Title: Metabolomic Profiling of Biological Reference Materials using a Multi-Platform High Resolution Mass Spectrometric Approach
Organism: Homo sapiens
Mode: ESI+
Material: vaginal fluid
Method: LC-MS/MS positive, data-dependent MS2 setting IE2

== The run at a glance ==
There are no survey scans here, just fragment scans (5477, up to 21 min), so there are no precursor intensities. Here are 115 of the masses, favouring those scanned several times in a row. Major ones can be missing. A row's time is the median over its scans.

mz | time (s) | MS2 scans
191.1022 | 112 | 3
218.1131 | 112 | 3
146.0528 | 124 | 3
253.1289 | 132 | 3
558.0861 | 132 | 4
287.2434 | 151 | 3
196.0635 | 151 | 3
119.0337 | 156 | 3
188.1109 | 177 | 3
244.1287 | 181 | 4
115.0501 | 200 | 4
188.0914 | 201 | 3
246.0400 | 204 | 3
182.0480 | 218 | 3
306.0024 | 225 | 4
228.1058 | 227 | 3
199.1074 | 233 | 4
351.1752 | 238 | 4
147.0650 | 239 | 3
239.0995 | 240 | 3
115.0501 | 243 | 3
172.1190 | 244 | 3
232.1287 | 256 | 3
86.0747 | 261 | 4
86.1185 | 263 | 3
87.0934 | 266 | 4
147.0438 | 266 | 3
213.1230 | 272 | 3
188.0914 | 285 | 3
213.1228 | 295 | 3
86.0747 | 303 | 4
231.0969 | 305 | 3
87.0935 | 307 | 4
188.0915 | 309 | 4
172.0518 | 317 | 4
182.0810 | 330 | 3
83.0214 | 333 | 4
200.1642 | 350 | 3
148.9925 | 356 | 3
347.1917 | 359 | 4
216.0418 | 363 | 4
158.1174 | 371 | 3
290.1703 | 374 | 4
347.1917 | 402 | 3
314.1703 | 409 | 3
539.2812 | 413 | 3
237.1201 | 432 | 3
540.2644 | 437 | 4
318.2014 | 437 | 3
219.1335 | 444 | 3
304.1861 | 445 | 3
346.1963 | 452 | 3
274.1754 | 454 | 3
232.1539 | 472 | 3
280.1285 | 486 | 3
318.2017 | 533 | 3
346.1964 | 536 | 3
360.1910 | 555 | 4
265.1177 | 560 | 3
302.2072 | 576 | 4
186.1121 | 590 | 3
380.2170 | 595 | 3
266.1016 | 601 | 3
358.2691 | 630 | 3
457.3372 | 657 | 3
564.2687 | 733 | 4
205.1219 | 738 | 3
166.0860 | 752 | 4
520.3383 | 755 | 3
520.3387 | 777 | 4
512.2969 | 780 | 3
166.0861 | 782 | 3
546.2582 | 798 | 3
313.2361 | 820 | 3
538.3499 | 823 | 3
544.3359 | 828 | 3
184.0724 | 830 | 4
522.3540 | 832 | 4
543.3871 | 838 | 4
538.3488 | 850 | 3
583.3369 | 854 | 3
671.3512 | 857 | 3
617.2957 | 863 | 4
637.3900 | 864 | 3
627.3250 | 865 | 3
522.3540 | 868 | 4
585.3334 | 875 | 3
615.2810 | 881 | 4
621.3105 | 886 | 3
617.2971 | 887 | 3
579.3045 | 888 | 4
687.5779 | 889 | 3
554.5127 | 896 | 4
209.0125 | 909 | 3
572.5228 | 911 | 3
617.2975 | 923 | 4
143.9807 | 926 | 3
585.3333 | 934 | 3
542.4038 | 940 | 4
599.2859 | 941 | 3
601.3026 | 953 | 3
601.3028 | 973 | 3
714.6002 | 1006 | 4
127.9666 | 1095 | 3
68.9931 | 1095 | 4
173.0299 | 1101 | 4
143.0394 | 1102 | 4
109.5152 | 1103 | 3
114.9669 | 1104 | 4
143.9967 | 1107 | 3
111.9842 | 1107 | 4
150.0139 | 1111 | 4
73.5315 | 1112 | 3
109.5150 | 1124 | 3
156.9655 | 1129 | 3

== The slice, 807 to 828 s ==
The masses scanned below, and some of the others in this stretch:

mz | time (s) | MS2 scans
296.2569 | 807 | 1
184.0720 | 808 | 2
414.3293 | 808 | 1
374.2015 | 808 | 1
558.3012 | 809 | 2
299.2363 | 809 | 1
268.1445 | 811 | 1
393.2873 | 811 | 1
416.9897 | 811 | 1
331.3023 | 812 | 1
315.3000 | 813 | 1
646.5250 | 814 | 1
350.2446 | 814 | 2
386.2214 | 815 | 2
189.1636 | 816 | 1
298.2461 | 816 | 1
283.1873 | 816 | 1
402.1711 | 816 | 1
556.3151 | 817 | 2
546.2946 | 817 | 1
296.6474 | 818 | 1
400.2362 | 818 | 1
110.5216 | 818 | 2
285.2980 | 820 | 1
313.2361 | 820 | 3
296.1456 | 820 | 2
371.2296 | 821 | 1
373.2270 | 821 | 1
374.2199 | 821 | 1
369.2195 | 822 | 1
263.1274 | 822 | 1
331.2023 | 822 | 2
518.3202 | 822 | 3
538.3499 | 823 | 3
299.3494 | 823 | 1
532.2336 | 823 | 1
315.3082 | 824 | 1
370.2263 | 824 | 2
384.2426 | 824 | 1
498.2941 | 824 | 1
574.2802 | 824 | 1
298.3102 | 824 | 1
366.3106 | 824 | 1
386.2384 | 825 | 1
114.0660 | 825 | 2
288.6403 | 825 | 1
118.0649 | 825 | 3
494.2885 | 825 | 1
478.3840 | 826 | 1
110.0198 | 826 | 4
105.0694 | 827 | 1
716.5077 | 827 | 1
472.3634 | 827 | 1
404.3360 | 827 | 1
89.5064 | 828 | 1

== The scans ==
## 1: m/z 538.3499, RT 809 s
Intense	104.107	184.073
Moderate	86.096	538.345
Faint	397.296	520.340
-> Lipid LPC 18:1;O (C26H52NO8P, [M+H]+); chains and positions are not fixed. (p = 0.91).
Annotated peaks:
- 86.096 = C5H12N+
- 104.107 = C5H14NO+
- 184.073 = C5H15NO4P+
- 520.340 = C26H51NO7P+ loss of H2O
- 538.345 = C26H53NO8P+ (precursor)

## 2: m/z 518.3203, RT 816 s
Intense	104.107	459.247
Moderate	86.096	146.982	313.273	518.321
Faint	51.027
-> C24H50NO7P, seen as [M+Na]+: LPC 16:0.
Annotated peaks:
- 86.096 = C5H12N+
- 104.107 = C5H14NO+
- 146.982 = C2H5NaO4P+
- 313.273 = C19H37O3+
- 459.247 = C21H41NaO7P+ loss of C3H9N
- 518.321 = C24H50NNaO7P+ (precursor)

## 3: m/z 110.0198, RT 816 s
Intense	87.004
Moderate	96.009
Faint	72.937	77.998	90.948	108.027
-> Likely inorganic or metal-containing ion. (p = 0.92)

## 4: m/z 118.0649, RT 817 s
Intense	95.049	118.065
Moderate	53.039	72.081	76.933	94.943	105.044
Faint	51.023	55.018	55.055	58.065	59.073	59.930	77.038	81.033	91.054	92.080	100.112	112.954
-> Composition C8H8N+; not identified further.

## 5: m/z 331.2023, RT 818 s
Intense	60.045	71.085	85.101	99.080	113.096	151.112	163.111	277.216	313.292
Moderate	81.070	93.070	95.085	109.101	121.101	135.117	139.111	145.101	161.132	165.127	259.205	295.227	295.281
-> Precursor loses HCl to 295.227. Small ions: 165.127 C11H17O+, 163.111 C11H15O+, 161.132 C12H17+, 151.112 C10H15O+, 145.101 C11H13+, 139.111 C9H15O+, 135.117 C10H15+, 121.101 C9H13+, 113.096 C7H13O+, 109.101 C8H13+, 99.080 C6H11O+, 95.085 C7H11+, 93.070 C7H9+, 85.101 C6H13+, 81.070 C6H9+, 71.085 C5H11+, 60.045 C2H6NO+.

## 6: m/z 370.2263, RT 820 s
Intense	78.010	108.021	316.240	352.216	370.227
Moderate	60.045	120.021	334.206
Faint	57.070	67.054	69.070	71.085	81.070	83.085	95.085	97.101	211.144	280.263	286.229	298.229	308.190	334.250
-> Likely formula C18H37Cl2NO2 ([M+H]+, ion C18H38Cl2NO2+). (p = 0.98).
Annotated peaks:
- 57.070 = C4H9+
- 60.045 = C2H6NO+
- 69.070 = C5H9+
- 78.010 = C2H5ClN+
- 83.085 = C6H11+
- 97.101 = C7H13+
- 108.021 = C3H7ClNO+
- 120.021 = C4H7ClNO+
- 298.229 = C18H33ClN+
- 308.190 = C16H32Cl2N+ loss of C2H6O2
- 316.240 = C18H35ClNO+
- 334.206 = C18H34Cl2N+ loss of 2 H2O
- 334.250 = C18H37ClNO2+ loss of HCl
- 352.216 = C18H36Cl2NO+ loss of H2O
- 370.227 = C18H38Cl2NO2+ (precursor)

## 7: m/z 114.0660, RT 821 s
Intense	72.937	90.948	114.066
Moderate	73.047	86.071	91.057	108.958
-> Tentative composition C4H8N3O+. The call may need more than this one scan. Much of the strong signal is not assigned to this ion.

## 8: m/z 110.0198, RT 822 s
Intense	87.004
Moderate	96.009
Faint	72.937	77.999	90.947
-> Likely inorganic or metal-containing ion. (p = 0.92)

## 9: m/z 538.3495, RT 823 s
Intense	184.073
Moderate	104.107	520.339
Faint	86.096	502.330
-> Lipid LPC 18:1;O (C26H52NO8P, [M+H]+); chains and positions are not fixed. (p = 0.90).
Annotated peaks:
- 86.096 = C5H12N+
- 104.107 = C5H14NO+
- 184.073 = C5H15NO4P+
- 520.339 = C26H51NO7P+ loss of H2O

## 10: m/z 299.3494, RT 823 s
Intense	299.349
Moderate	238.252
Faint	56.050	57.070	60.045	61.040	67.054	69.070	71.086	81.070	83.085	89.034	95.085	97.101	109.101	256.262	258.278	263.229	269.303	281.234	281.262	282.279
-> Small ions: 97.101 C7H13+, 95.085 C7H11+, 83.085 C6H11+, 81.070 C6H9+, 71.086 C5H11+, 69.070 C5H9+, 67.054 C5H7+, 60.045 C2H6NO+, 57.070 C4H9+, 56.050 C3H6N+.

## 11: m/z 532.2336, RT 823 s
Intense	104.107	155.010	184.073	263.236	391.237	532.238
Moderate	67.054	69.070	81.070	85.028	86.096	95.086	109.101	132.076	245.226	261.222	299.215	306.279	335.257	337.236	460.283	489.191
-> Small ions: 109.101 C8H13+, 104.107 C5H14NO+, 95.086 C7H11+, 86.096 C5H12N+, 85.028 C4H5O2+, 81.070 C6H9+, 69.070 C5H9+, 67.054 C5H7+. Commonly read as 104.107 (choline), though other structures fit.

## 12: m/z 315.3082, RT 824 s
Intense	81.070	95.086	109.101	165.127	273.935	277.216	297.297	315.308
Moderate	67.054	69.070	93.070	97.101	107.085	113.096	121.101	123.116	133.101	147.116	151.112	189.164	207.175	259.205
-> Precursor loses H2O to 297.297. Small ions: 113.096 C7H13O+, 109.101 C8H13+, 107.085 C8H11+, 97.101 C7H13+, 95.086 C7H11+, 93.070 C7H9+, 81.070 C6H9+, 69.070 C5H9+, 67.054 C5H7+.

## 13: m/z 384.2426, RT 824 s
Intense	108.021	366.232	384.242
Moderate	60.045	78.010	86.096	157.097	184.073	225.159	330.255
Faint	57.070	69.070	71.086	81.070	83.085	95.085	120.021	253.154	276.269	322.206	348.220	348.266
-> Precursor loses H2O to 366.232. Small ions: 157.097 C7H13N2O2+, 95.085 C7H11+, 86.096 C5H12N+, 83.085 C6H11+, 81.070 C6H9+, 60.045 C2H6NO+, 57.070 C4H9+.

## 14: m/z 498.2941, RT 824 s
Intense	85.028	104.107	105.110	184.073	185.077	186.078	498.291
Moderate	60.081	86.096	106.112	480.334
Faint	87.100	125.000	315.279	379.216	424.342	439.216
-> Small ions: 104.107 C5H14NO+, 86.096 C5H12N+, 85.028 C4H5O2+, 60.081 C3H10N+. Commonly read as 104.107 (choline), 85.028 (the acylcarnitine marker), though other structures fit.

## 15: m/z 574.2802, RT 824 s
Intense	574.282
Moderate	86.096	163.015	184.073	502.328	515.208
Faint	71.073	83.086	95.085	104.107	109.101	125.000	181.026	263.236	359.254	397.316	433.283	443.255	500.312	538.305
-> Precursor loses C3H9N to 515.208. Small ions: 104.107 C5H14NO+, 86.096 C5H12N+.

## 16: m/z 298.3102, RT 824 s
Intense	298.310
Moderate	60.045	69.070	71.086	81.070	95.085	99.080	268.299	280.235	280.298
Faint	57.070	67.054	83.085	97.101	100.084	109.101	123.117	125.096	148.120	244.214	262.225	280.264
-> Composition C19H40NO+; not identified further. (p = 1.00).
Annotated peaks:
- 57.070 = C4H9+
- 60.045 = C2H6NO+
- 67.054 = C5H7+
- 69.070 = C5H9+
- 71.086 = C5H11+
- 81.070 = C6H9+
- 83.085 = C6H11+
- 95.085 = C7H11+
- 97.101 = C7H13+
- 99.080 = C6H11O+
- 109.101 = C8H13+
- 123.117 = C9H15+
- 125.096 = C8H13O+
- 268.299 = C18H38N+ loss of CH2O
- 298.310 = C19H40NO+ (precursor)

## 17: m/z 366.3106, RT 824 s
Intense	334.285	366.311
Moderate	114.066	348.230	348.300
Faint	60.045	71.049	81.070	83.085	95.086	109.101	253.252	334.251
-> Tentative composition C21H40N3O2+. (p = 0.77).
Annotated peaks:
- 71.049 = C4H7O+
- 114.066 = C4H8N3O+
- 253.252 = C17H33O+
- 334.285 = C20H36N3O+ loss of CH4O
- 348.300 = C21H38N3O+ loss of H2O
- 366.311 = C21H40N3O2+ (precursor)

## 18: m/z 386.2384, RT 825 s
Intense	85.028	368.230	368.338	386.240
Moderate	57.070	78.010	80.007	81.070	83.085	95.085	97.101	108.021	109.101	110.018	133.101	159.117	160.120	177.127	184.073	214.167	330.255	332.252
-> Small ions: 159.117 C12H15+, 133.101 C10H13+, 109.101 C8H13+, 97.101 C7H13+, 95.085 C7H11+, 85.028 C4H5O2+, 83.085 C6H11+, 81.070 C6H9+, 57.070 C4H9+.

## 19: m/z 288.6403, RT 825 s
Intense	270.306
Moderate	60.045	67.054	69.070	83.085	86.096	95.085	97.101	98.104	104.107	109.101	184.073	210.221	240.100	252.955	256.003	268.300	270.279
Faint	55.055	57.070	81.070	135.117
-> Small ions: 86.096 C5H12N+, 83.085 C6H11+, 69.070 C5H9+, 67.054 C5H7+, 60.045 C2H6NO+.

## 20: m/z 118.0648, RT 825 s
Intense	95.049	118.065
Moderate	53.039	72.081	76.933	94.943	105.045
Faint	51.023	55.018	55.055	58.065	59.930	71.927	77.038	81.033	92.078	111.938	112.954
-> Composition C8H8N+; not identified further.

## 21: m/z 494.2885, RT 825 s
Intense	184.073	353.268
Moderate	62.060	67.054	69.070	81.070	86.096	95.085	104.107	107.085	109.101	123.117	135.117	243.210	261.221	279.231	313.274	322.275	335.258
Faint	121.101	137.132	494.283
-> Composition C23H45NO8P+; not identified further. (p = 0.99). Likely class: Glycerophospholipids.
Annotated peaks:
- 62.060 = C2H8NO+
- 67.054 = C5H7+
- 69.070 = C5H9+
- 81.070 = C6H9+
- 86.096 = C5H12N+
- 95.085 = C7H11+
- 104.107 = C5H14NO+
- 107.085 = C8H11+
- 109.101 = C8H13+
- 121.101 = C9H13+
- 123.117 = C9H15+
- 135.117 = C10H15+
- 137.132 = C10H17+
- 184.073 = C5H15NO4P+
- 243.210 = C18H27+
- 261.221 = C18H29O+
- 279.231 = C18H31O2+
- 313.274 = C19H37O3+
- 335.258 = C21H35O3+
- 353.268 = C21H37O4+
- 494.283 = C23H45NO8P+ (precursor)

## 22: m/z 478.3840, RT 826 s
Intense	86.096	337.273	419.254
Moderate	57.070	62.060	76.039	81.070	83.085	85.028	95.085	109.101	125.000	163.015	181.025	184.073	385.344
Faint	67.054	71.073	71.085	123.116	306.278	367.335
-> Small ions: 109.101 C8H13+, 95.085 C7H11+, 86.096 C5H12N+, 85.028 C4H5O2+, 83.085 C6H11+, 81.070 C6H9+, 76.039 C2H6NO2+, 62.060 C2H8NO+, 57.070 C4H9+.

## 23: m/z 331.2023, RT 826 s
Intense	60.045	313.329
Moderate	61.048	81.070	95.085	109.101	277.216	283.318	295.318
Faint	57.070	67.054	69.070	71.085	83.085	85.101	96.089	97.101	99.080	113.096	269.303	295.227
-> Small ions: 109.101 C8H13+, 95.085 C7H11+, 81.070 C6H9+, 60.045 C2H6NO+.

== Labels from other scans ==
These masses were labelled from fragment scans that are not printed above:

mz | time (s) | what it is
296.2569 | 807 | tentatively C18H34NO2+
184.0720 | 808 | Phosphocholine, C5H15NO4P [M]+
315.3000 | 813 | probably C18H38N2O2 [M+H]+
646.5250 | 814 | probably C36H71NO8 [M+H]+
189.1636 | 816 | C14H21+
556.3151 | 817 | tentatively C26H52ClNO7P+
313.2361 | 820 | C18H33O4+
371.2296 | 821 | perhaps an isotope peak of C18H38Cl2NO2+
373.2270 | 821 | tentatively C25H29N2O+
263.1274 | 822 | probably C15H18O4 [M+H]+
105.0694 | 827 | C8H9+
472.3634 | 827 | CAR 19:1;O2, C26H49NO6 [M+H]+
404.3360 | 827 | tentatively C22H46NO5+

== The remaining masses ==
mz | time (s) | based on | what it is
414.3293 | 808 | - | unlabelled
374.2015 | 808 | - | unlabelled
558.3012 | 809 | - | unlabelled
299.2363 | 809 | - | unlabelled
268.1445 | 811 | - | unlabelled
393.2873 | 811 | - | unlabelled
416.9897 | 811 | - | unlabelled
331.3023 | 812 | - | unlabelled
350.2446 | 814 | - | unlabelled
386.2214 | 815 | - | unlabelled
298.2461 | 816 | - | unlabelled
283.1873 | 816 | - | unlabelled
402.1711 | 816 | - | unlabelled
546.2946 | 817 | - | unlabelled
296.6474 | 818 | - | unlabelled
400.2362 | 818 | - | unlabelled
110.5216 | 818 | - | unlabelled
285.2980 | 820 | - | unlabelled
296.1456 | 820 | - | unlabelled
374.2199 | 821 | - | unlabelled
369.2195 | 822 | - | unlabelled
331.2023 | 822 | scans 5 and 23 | unlabelled
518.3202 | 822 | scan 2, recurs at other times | putatively LPC 16:0, C24H50NO7P [M+Na]+ (perhaps background, or a peak's tail)
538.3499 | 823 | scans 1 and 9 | LPC 18:1;O, C26H52NO8P [M+H]+
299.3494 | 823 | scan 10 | unlabelled
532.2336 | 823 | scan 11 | unlabelled
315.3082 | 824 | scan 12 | unlabelled
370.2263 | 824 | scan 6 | probably C18H37Cl2NO2 [M+H]+
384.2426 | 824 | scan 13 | unlabelled
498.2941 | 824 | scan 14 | unlabelled
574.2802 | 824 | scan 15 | unlabelled
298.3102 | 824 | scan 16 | C19H40NO+
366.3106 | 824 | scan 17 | tentatively C21H40N3O2+
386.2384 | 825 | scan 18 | unlabelled
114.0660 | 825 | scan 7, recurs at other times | tentatively C4H8N3O+ (the spectrum may be mixed) (perhaps background, or a peak's tail)
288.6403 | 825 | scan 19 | unlabelled
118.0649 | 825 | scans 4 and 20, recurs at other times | probably C8H8N+ (perhaps background, or a peak's tail)
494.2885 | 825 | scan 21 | C23H45NO8P+
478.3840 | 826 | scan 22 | unlabelled
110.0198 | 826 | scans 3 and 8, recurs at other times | probably an inorganic or metal-containing ion (perhaps background, or a peak's tail)
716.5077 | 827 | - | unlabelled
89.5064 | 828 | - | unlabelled